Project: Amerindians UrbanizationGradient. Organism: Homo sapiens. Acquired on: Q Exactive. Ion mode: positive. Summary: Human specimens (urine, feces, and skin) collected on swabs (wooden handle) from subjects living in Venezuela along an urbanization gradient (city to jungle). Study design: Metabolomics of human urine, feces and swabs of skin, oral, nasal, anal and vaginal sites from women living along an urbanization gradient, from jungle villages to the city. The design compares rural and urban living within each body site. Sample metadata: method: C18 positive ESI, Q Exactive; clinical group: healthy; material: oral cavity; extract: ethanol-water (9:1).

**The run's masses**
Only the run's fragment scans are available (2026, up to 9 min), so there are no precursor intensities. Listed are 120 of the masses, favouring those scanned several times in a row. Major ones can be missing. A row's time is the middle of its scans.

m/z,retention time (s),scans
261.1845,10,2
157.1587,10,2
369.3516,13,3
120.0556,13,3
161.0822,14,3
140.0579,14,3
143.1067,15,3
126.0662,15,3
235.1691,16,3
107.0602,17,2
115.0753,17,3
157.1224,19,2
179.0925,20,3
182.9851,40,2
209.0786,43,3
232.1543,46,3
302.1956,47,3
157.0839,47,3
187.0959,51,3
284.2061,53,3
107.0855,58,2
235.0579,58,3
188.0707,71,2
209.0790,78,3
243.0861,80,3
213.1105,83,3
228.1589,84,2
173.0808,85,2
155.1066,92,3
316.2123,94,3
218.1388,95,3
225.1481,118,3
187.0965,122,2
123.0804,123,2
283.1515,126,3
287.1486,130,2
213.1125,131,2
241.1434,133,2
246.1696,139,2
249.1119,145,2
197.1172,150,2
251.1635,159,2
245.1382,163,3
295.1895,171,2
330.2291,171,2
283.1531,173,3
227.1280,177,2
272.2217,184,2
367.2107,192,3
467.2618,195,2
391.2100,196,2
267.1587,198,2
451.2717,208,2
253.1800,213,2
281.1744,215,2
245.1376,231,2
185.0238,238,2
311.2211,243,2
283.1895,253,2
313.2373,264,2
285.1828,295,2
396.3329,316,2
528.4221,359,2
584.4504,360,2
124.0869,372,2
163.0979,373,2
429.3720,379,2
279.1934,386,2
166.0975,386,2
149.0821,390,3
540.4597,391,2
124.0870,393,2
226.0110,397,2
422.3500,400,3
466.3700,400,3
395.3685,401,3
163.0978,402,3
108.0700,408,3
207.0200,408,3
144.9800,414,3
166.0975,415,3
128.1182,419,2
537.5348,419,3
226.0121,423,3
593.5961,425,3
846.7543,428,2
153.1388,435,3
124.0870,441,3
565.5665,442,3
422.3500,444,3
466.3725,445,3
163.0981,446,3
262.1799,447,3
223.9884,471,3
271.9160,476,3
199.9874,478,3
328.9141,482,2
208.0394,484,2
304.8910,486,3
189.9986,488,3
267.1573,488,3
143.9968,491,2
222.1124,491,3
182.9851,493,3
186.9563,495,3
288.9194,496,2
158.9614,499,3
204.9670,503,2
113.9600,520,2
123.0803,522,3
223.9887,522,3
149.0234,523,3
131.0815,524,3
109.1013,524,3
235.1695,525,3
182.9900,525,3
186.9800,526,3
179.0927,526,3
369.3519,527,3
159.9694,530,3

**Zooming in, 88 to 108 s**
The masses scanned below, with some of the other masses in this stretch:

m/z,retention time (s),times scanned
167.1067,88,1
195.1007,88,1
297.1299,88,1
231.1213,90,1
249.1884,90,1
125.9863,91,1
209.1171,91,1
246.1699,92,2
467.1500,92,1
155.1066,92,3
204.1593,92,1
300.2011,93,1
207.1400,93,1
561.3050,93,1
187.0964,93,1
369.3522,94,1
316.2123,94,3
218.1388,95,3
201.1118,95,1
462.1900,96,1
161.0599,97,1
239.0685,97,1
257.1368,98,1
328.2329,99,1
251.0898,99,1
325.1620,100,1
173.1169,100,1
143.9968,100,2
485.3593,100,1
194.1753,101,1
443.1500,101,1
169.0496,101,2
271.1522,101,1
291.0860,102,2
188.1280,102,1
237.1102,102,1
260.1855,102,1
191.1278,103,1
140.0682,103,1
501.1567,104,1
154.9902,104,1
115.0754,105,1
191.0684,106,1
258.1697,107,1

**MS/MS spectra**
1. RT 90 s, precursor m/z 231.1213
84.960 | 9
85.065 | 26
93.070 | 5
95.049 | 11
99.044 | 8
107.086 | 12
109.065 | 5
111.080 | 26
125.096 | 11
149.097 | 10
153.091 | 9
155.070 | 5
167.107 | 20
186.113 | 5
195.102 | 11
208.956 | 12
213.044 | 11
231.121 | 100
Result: Tentative formulas, best first: C11H19O5+ 0.75. Top candidate: [M+H]+ of C11H18O5. Under C11H19O5+: assigned ions: 195.102 C11H15O3+, 167.107 C10H15O2+, 155.070 C8H11O3+, 153.091 C9H13O2+, 149.097 C10H13O+, 111.080 C7H11O+, 109.065 C7H9O+, 107.086 C8H11+, 99.044 C5H7O2+, 95.049 C6H7O+, 93.070 C7H9+, 85.065 C5H9O+.

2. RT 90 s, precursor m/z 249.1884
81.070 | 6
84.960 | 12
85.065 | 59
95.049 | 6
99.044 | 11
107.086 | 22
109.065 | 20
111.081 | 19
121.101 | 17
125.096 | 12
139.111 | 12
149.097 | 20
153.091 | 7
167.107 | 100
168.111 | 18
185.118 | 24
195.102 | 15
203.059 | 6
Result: No annotation.

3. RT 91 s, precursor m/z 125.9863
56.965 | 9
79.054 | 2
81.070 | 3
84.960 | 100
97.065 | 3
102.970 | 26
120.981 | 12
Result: Probably not a sample metabolite as such: calcium adduct ion, CaC3H4NO2+. Confidence 0.65.

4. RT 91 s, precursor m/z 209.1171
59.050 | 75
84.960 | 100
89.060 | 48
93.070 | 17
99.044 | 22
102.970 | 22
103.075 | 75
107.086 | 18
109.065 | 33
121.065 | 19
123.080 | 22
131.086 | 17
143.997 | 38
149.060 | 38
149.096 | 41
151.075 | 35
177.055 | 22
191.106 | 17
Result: Ion C12H17O3+, likely [M+H]+ of C12H16O3; structure open. Confidence 0.92.
Fragment ions: 191.106: C12H15O2+ loss of H2O; 151.075: C9H11O2+ loss of C3H6O; 149.096: C10H13O+ loss of C2H4O2; 149.060: C9H9O2+ loss of C3H8O; 131.086: C10H11+ loss of C2H6O3; 121.065: C8H9O+ loss of C4H8O2; 109.065: C7H9O+ loss of C5H8O2; 107.086: C8H11+ loss of C4H6O3; 103.075: C5H11O2+ loss of C7H6O; 99.044: C5H7O2+ loss of C7H10O; 93.070: C7H9+ loss of C5H8O3; 59.050: C3H7O+ loss of C9H10O2

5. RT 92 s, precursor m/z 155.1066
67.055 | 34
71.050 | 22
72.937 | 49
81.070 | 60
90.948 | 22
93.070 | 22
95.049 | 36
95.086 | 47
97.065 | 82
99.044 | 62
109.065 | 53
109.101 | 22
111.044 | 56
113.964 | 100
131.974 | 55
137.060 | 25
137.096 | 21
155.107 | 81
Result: Composition C9H15O2+; not identified further. Possibly formed in the source. Confidence 1.00.
Fragment ions: 155.107: C9H15O2+ precursor; 137.096: C9H13O+ loss of H2O; 111.044: C6H7O2+ loss of C3H8; 109.101: C8H13+ loss of CH2O2; 109.065: C7H9O+ loss of C2H6O; 99.044: C5H7O2+ loss of C4H8; 97.065: C6H9O+ loss of C3H6O; 95.086: C7H11+ loss of C2H4O2; 95.049: C6H7O+ loss of C3H8O; 93.070: C7H9+ loss of C2H6O2; 81.070: C6H9+ loss of C3H6O2; 71.050: C4H7O+ loss of C5H8O; 67.055: C5H7+ loss of C4H8O2

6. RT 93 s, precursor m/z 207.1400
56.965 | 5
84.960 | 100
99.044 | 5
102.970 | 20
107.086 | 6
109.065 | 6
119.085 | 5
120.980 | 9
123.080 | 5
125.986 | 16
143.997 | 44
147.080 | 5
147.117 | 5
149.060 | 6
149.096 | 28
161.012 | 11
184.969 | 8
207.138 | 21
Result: Fragments with one fitting formula: 147.117 C11H15+, 109.065 C7H9O+, 107.086 C8H11+.

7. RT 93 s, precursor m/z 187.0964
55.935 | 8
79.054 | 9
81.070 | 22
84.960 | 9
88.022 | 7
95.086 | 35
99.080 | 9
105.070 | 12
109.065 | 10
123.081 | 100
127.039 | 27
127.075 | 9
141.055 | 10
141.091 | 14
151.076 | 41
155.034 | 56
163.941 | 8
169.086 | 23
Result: Ion C9H15O4+, likely [M+H]+ of C9H14O4; structure open. Confidence 0.88.
Fragment ions: 169.086: C9H13O3+ loss of H2O; 151.076: C9H11O2+ loss of 2 H2O; 141.091: C8H13O2+ loss of CH2O2; 141.055: C7H9O3+ loss of C2H6O; 127.075: C7H11O2+ loss of C2H4O2; 127.039: C6H7O3+ loss of C3H8O; 109.065: C7H9O+ loss of C2H6O3; 105.070: C8H9+; 99.080: C6H11O+ loss of C3H4O3; 95.086: C7H11+ loss of C2H4O4; 81.070: C6H9+ loss of C3H6O4; 79.054: C6H7+ loss of C3H8O4

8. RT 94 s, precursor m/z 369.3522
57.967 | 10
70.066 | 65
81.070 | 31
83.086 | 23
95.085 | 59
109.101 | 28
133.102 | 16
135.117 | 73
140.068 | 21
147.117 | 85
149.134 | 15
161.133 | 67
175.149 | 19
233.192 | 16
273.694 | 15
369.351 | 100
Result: Fragments with one fitting formula: 161.133 C12H17+, 147.117 C11H15+, 135.117 C10H15+, 109.101 C8H13+, 95.085 C7H11+, 83.086 C6H11+, 81.070 C6H9+, 70.066 C4H8N+.

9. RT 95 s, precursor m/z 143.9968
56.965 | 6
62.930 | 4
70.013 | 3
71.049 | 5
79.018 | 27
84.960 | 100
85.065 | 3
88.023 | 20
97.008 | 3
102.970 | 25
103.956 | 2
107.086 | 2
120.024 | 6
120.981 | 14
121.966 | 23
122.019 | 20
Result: Likely inorganic or metal-containing ion. Confidence 0.80.

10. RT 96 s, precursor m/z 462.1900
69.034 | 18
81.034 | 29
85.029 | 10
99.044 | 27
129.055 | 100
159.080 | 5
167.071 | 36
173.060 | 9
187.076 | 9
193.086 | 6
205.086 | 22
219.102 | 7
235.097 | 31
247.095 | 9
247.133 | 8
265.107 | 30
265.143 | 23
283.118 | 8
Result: Fragments with one fitting formula: 85.029 C4H5O2+, 81.034 C5H5O+, 69.034 C4H5O+. Tentative formulas, best first: C27H28NO6+ 0.49.

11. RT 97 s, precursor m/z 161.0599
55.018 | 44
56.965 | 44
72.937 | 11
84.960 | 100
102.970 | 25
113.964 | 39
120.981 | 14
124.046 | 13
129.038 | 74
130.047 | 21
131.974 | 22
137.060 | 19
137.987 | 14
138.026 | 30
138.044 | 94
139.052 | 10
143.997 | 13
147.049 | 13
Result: Best ion formula, uncertain: C10H9O2+. This ion alone may not settle the call. Much of the strong signal is not assigned to this ion.

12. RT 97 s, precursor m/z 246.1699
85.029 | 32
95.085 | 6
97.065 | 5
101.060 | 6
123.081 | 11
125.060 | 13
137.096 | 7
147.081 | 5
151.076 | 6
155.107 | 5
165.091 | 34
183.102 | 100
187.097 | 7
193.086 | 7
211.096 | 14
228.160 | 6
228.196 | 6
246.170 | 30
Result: Best ion formula, uncertain: C12H24NO4+. Confidence 0.88.
Fragment ions: 246.170: C12H24NO4+ precursor; 228.160: C12H22NO3+ loss of H2O; 187.097: C9H15O4+ loss of C3H9N; 183.102: C10H15O3+; 165.091: C10H13O2+; 155.107: C9H15O2+ loss of C3H9NO2; 151.076: C9H11O2+; 147.081: C10H11O+; 137.096: C9H13O+; 125.060: C7H9O2+; 101.060: C5H9O2+ loss of C7H15NO2; 97.065: C6H9O+ loss of C6H15NO3; 95.085: C7H11+ loss of C5H13NO4; 85.029: C4H5O2+ loss of C8H19NO2

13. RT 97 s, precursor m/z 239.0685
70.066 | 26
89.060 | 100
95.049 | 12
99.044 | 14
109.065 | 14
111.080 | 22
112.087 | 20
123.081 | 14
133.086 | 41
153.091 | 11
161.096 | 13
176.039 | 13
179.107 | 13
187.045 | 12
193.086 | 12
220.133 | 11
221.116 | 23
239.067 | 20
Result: Fragments with one fitting formula: 112.087 C5H10N3+, 95.049 C6H7O+, 89.060 C4H9O2+, 70.066 C4H8N+.

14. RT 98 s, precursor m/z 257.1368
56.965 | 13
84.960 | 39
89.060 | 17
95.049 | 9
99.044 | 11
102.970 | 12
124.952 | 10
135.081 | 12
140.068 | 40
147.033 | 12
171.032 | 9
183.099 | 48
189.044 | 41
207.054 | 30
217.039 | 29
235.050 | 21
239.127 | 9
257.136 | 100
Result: Precursor loses H2O to 239.127. Fragments with one fitting formula: 95.049 C6H7O+, 89.060 C4H9O2+.

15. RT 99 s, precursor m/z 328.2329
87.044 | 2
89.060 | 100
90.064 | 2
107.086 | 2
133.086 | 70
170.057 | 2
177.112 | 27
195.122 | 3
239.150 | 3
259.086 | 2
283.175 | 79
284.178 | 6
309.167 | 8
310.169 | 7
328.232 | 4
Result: [M+NH4]+ of C14H30O7; best candidate, uncertain: CCOCCOCCOCCOCCOCCOCCO. Confidence 0.62. Likely class: Organooxygen compounds.
Fragment ions: 328.232: C14H34NO7+ precursor; 283.175: C12H27O7+ loss of C2H7N; 177.112: C8H17O4+; 89.060: C4H9O2+
Ranked candidates for C14H30O7 [M+NH4]+: CCOCCOCCOCCOCCOCCOCCO: 62%; not listed: 38%

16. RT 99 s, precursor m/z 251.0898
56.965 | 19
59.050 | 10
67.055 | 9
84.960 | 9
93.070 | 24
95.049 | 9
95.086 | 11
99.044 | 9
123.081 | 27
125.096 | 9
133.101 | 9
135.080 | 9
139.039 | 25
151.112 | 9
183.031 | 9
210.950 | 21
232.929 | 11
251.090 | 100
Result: Best ion formula, uncertain: C11H16NaO5+. This ion alone may not settle the call. Confidence 0.53.
Fragment ions: 251.090: C11H16NaO5+ precursor; 139.039: C7H7O3+ loss of C4H9NaO2; 135.080: C9H11O+ loss of C2H5NaO4; 99.044: C5H7O2+ loss of C6H9NaO3; 95.086: C7H11+ loss of C4H5NaO5; 95.049: C6H7O+ loss of C5H9NaO4; 93.070: C7H9+ loss of C4H7NaO5; 67.055: C5H7+ loss of C6H9NaO5; 59.050: C3H7O+ loss of C8H9NaO4

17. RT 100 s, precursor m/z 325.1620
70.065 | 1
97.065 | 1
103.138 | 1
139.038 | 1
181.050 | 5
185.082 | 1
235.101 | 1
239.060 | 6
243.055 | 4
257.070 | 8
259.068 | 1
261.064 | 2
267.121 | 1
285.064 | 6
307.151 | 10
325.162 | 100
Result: Precursor loses H2O to 307.151. Fragments with one fitting formula: 97.065 C6H9O+, 70.065 C4H8N+.

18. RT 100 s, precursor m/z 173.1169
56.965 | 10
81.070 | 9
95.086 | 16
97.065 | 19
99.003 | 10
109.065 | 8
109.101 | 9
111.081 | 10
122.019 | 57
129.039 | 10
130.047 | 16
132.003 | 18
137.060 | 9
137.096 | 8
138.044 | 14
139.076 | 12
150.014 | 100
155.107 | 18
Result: Ion C9H17O3+, likely [M+H]+ of C9H16O3; structure open. Much of the strong signal is not assigned to this ion.

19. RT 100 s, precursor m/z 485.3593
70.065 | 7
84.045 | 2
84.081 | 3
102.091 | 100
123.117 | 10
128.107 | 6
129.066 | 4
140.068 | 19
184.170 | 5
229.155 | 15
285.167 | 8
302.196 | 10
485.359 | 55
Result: [M+H]+ of C26H48N2O6; best candidate, uncertain: CC1(C)CC(OC(=O)CCC(=O)OC2CC(C)(C)N(CCO)C(C)(C)C2)CC(C)(C)N1CCO. Confidence 0.70.
Fragment ions: 485.359: C26H49N2O6+ precursor; 302.196: C15H28NO5+ loss of C11H21NO; 229.155: C11H21N2O3+; 184.170: C11H22NO+; 129.066: C5H9N2O2+; 128.107: C7H14NO+; 123.117: C9H15+; 102.091: C5H12NO+; 70.065: C4H8N+
Ranked candidates for C26H48N2O6 [M+H]+: CC1(C)CC(OC(=O)CCC(=O)OC2CC(C)(C)N(CCO)C(C)(C)C2)CC(C)(C)N1CCO: 70%; CCON1C(C)(C)CC(OC(=O)CCC(=O)OC2CC(C)(C)N(OCC)C(C)(C)C2)CC1(C)C: 4%; not listed: 26%

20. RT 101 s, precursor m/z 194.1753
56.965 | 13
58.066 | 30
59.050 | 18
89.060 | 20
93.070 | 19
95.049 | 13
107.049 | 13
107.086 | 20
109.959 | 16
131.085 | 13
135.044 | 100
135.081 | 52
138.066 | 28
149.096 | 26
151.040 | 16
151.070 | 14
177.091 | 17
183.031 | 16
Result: Best ion formula, uncertain: C9H24NO3+. This spectrum alone may not be enough to confirm it.

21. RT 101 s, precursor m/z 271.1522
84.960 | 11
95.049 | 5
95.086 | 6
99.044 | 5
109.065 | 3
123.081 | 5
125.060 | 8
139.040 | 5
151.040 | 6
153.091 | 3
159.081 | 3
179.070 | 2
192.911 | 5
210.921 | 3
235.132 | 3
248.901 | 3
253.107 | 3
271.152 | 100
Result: Precursor loses 2 H2O to 235.132. Fragments with one fitting formula: 95.086 C7H11+.

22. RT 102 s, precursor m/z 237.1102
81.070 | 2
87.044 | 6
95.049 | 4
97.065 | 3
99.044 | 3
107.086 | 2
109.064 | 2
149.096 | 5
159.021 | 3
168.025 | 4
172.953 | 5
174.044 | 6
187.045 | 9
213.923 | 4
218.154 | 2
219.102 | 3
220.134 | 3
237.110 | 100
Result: Fragments with one fitting formula: 107.086 C8H11+, 87.044 C4H7O2+, 81.070 C6H9+.

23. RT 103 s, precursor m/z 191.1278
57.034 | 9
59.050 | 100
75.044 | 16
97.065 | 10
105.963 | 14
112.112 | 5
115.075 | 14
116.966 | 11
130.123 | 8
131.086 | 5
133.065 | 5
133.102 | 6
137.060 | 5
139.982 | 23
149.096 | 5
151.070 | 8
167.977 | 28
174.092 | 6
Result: Ion C9H19O4+, likely [M+H]+ of C9H18O4; structure open. Confidence 0.79.
Fragment ions: 115.075: C6H11O2+ loss of C3H8O2; 97.065: C6H9O+; 75.044: C3H7O2+ loss of C6H12O2; 59.050: C3H7O+ loss of C6H12O3; 57.034: C3H5O+ loss of C6H14O3

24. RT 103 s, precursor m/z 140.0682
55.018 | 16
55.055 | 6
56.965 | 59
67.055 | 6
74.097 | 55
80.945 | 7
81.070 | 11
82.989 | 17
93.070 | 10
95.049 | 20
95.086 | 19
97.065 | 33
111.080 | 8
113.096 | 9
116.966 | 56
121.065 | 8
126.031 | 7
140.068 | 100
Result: Best ion formula, uncertain: C5H11NNaO2+. This spectrum alone may not be enough to confirm it. Much of the strong signal is not assigned to this ion.

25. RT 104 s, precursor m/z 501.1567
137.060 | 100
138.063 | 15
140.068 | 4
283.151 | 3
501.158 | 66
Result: [M+Na]+ of C20H30O13; a weak lead is Kelampayoside A, COc1cc(OC2OC(COC3OCC(O)(CO)C3O)C(O)C(O)C2O)cc(OC)c1OC or something close to it. Confidence 0.60.
Fragment ions: 501.158: C20H30NaO13+ precursor; 137.060: C8H9O2+
Ranked candidates for C20H30O13 [M+Na]+: Kelampayoside A, COc1cc(OC2OC(COC3OCC(O)(CO)C3O)C(O)C(O)C2O)cc(OC)c1OC: 10%; COc1cc(OC2OC(COC3OCC(O)C(O)C3O)C(O)C(O)C2O)cc(OC)c1OC: 5%; not listed: 85%

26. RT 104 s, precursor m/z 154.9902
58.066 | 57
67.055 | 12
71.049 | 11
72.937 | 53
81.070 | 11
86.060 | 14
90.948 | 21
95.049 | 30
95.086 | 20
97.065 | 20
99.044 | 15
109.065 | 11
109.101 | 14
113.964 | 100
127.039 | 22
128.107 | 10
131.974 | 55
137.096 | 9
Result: Probably not a sample metabolite as such: iron adduct ion, FeC4H7N2O+. Confidence 0.93.

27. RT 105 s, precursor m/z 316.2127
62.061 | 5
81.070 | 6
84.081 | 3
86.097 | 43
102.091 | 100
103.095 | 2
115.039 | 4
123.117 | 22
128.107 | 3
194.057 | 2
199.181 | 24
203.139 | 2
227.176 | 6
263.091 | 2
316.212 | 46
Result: Ion C16H30NO5+, likely [M+H]+ of C16H29NO5; structure open. This scan alone may not settle the call. Confidence 0.87.
Fragment ions: 316.212: C16H30NO5+ precursor; 123.117: C9H15+ loss of C7H15NO5; 102.091: C5H12NO+; 86.097: C5H12N+; 81.070: C6H9+; 62.061: C2H8NO+
Ranked candidates for C16H29NO5 [M+H]+: COC(=O)CCC(=O)OCCN1C(C)(C)CC(O)CC1(C)C: 36%; C=C(CC(=O)OC)OOCCN1C(C)(C)CC(O)CC1(C)C: 4%; not listed: 60%

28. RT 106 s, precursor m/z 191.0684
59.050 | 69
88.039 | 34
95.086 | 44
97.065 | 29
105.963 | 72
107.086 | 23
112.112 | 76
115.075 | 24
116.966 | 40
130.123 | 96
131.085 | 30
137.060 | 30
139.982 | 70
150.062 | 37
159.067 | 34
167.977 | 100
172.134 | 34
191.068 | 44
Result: Best ion formula, uncertain: C9H12NaO3+. This ion alone may not settle the call. Much of the strong signal is not assigned to this ion.

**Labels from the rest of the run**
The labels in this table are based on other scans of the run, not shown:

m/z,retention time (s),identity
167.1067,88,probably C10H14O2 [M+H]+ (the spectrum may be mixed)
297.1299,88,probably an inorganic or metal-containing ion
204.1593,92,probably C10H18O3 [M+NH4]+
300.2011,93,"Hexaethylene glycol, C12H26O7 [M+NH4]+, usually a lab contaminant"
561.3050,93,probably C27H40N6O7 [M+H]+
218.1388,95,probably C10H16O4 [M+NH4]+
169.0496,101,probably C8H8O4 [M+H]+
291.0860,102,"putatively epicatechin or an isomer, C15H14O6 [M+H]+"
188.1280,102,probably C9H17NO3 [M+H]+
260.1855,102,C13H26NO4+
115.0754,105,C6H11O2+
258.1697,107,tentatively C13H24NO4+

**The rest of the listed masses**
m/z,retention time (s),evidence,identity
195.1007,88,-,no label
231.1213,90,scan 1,no label
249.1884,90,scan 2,no label
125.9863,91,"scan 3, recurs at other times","probably a calcium adduct ion (perhaps background, or a peak's tail)"
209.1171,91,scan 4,probably C12H16O3 [M+H]+
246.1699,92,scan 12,tentatively C12H24NO4+
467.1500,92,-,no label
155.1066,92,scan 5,C9H15O2+
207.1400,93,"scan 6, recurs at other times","no label (perhaps background, or a peak's tail)"
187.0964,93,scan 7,probably C9H14O4 [M+H]+
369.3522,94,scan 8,no label
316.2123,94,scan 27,probably C16H29NO5 [M+H]+
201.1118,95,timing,probably [M+H]+ of the molecule that gives 218.1388 (C10H16O4)
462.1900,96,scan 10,no label
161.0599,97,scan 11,tentatively C10H9O2+ (the spectrum may be mixed)
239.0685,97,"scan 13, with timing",probably [M+K]+ of the molecule that gives 218.1388 (C10H16O4)
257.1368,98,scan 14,no label
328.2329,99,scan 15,"tentatively CCOCCOCCOCCOCCOCCOCCO, C14H30O7 [M+NH4]+, usually a lab contaminant"
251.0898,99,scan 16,tentatively C11H16NaO5+
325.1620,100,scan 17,no label
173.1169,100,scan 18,probably C9H16O3 [M+H]+ (the spectrum may be mixed)
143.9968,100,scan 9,probably an inorganic or metal-containing ion
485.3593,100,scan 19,"tentatively CC1(C)CC(OC(=O)CCC(=O)OC2CC(C)(C)N(CCO)C(C)(C)C2)CC(C)(C)N1CCO, C26H48N2O6 [M+H]+, usually a lab contaminant"
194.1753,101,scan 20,tentatively C9H24NO3+
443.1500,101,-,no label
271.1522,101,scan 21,no label
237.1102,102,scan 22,no label
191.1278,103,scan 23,probably C9H18O4 [M+H]+
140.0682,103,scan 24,tentatively C5H11NNaO2+ (the spectrum may be mixed)
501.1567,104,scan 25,"tentatively Kelampayoside A or an isomer, C20H30O13 [M+Na]+"
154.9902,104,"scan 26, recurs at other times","probably an iron adduct ion (perhaps background, or a peak's tail)"
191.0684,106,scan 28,tentatively C9H12NaO3+ (the spectrum may be mixed)

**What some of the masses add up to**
- At 95 s, 3 masses probably come from one molecule, C10H16O4: 218.1388 [M+NH4]+, 201.1118 [M+H]+ and 239.0685 [M+K]+.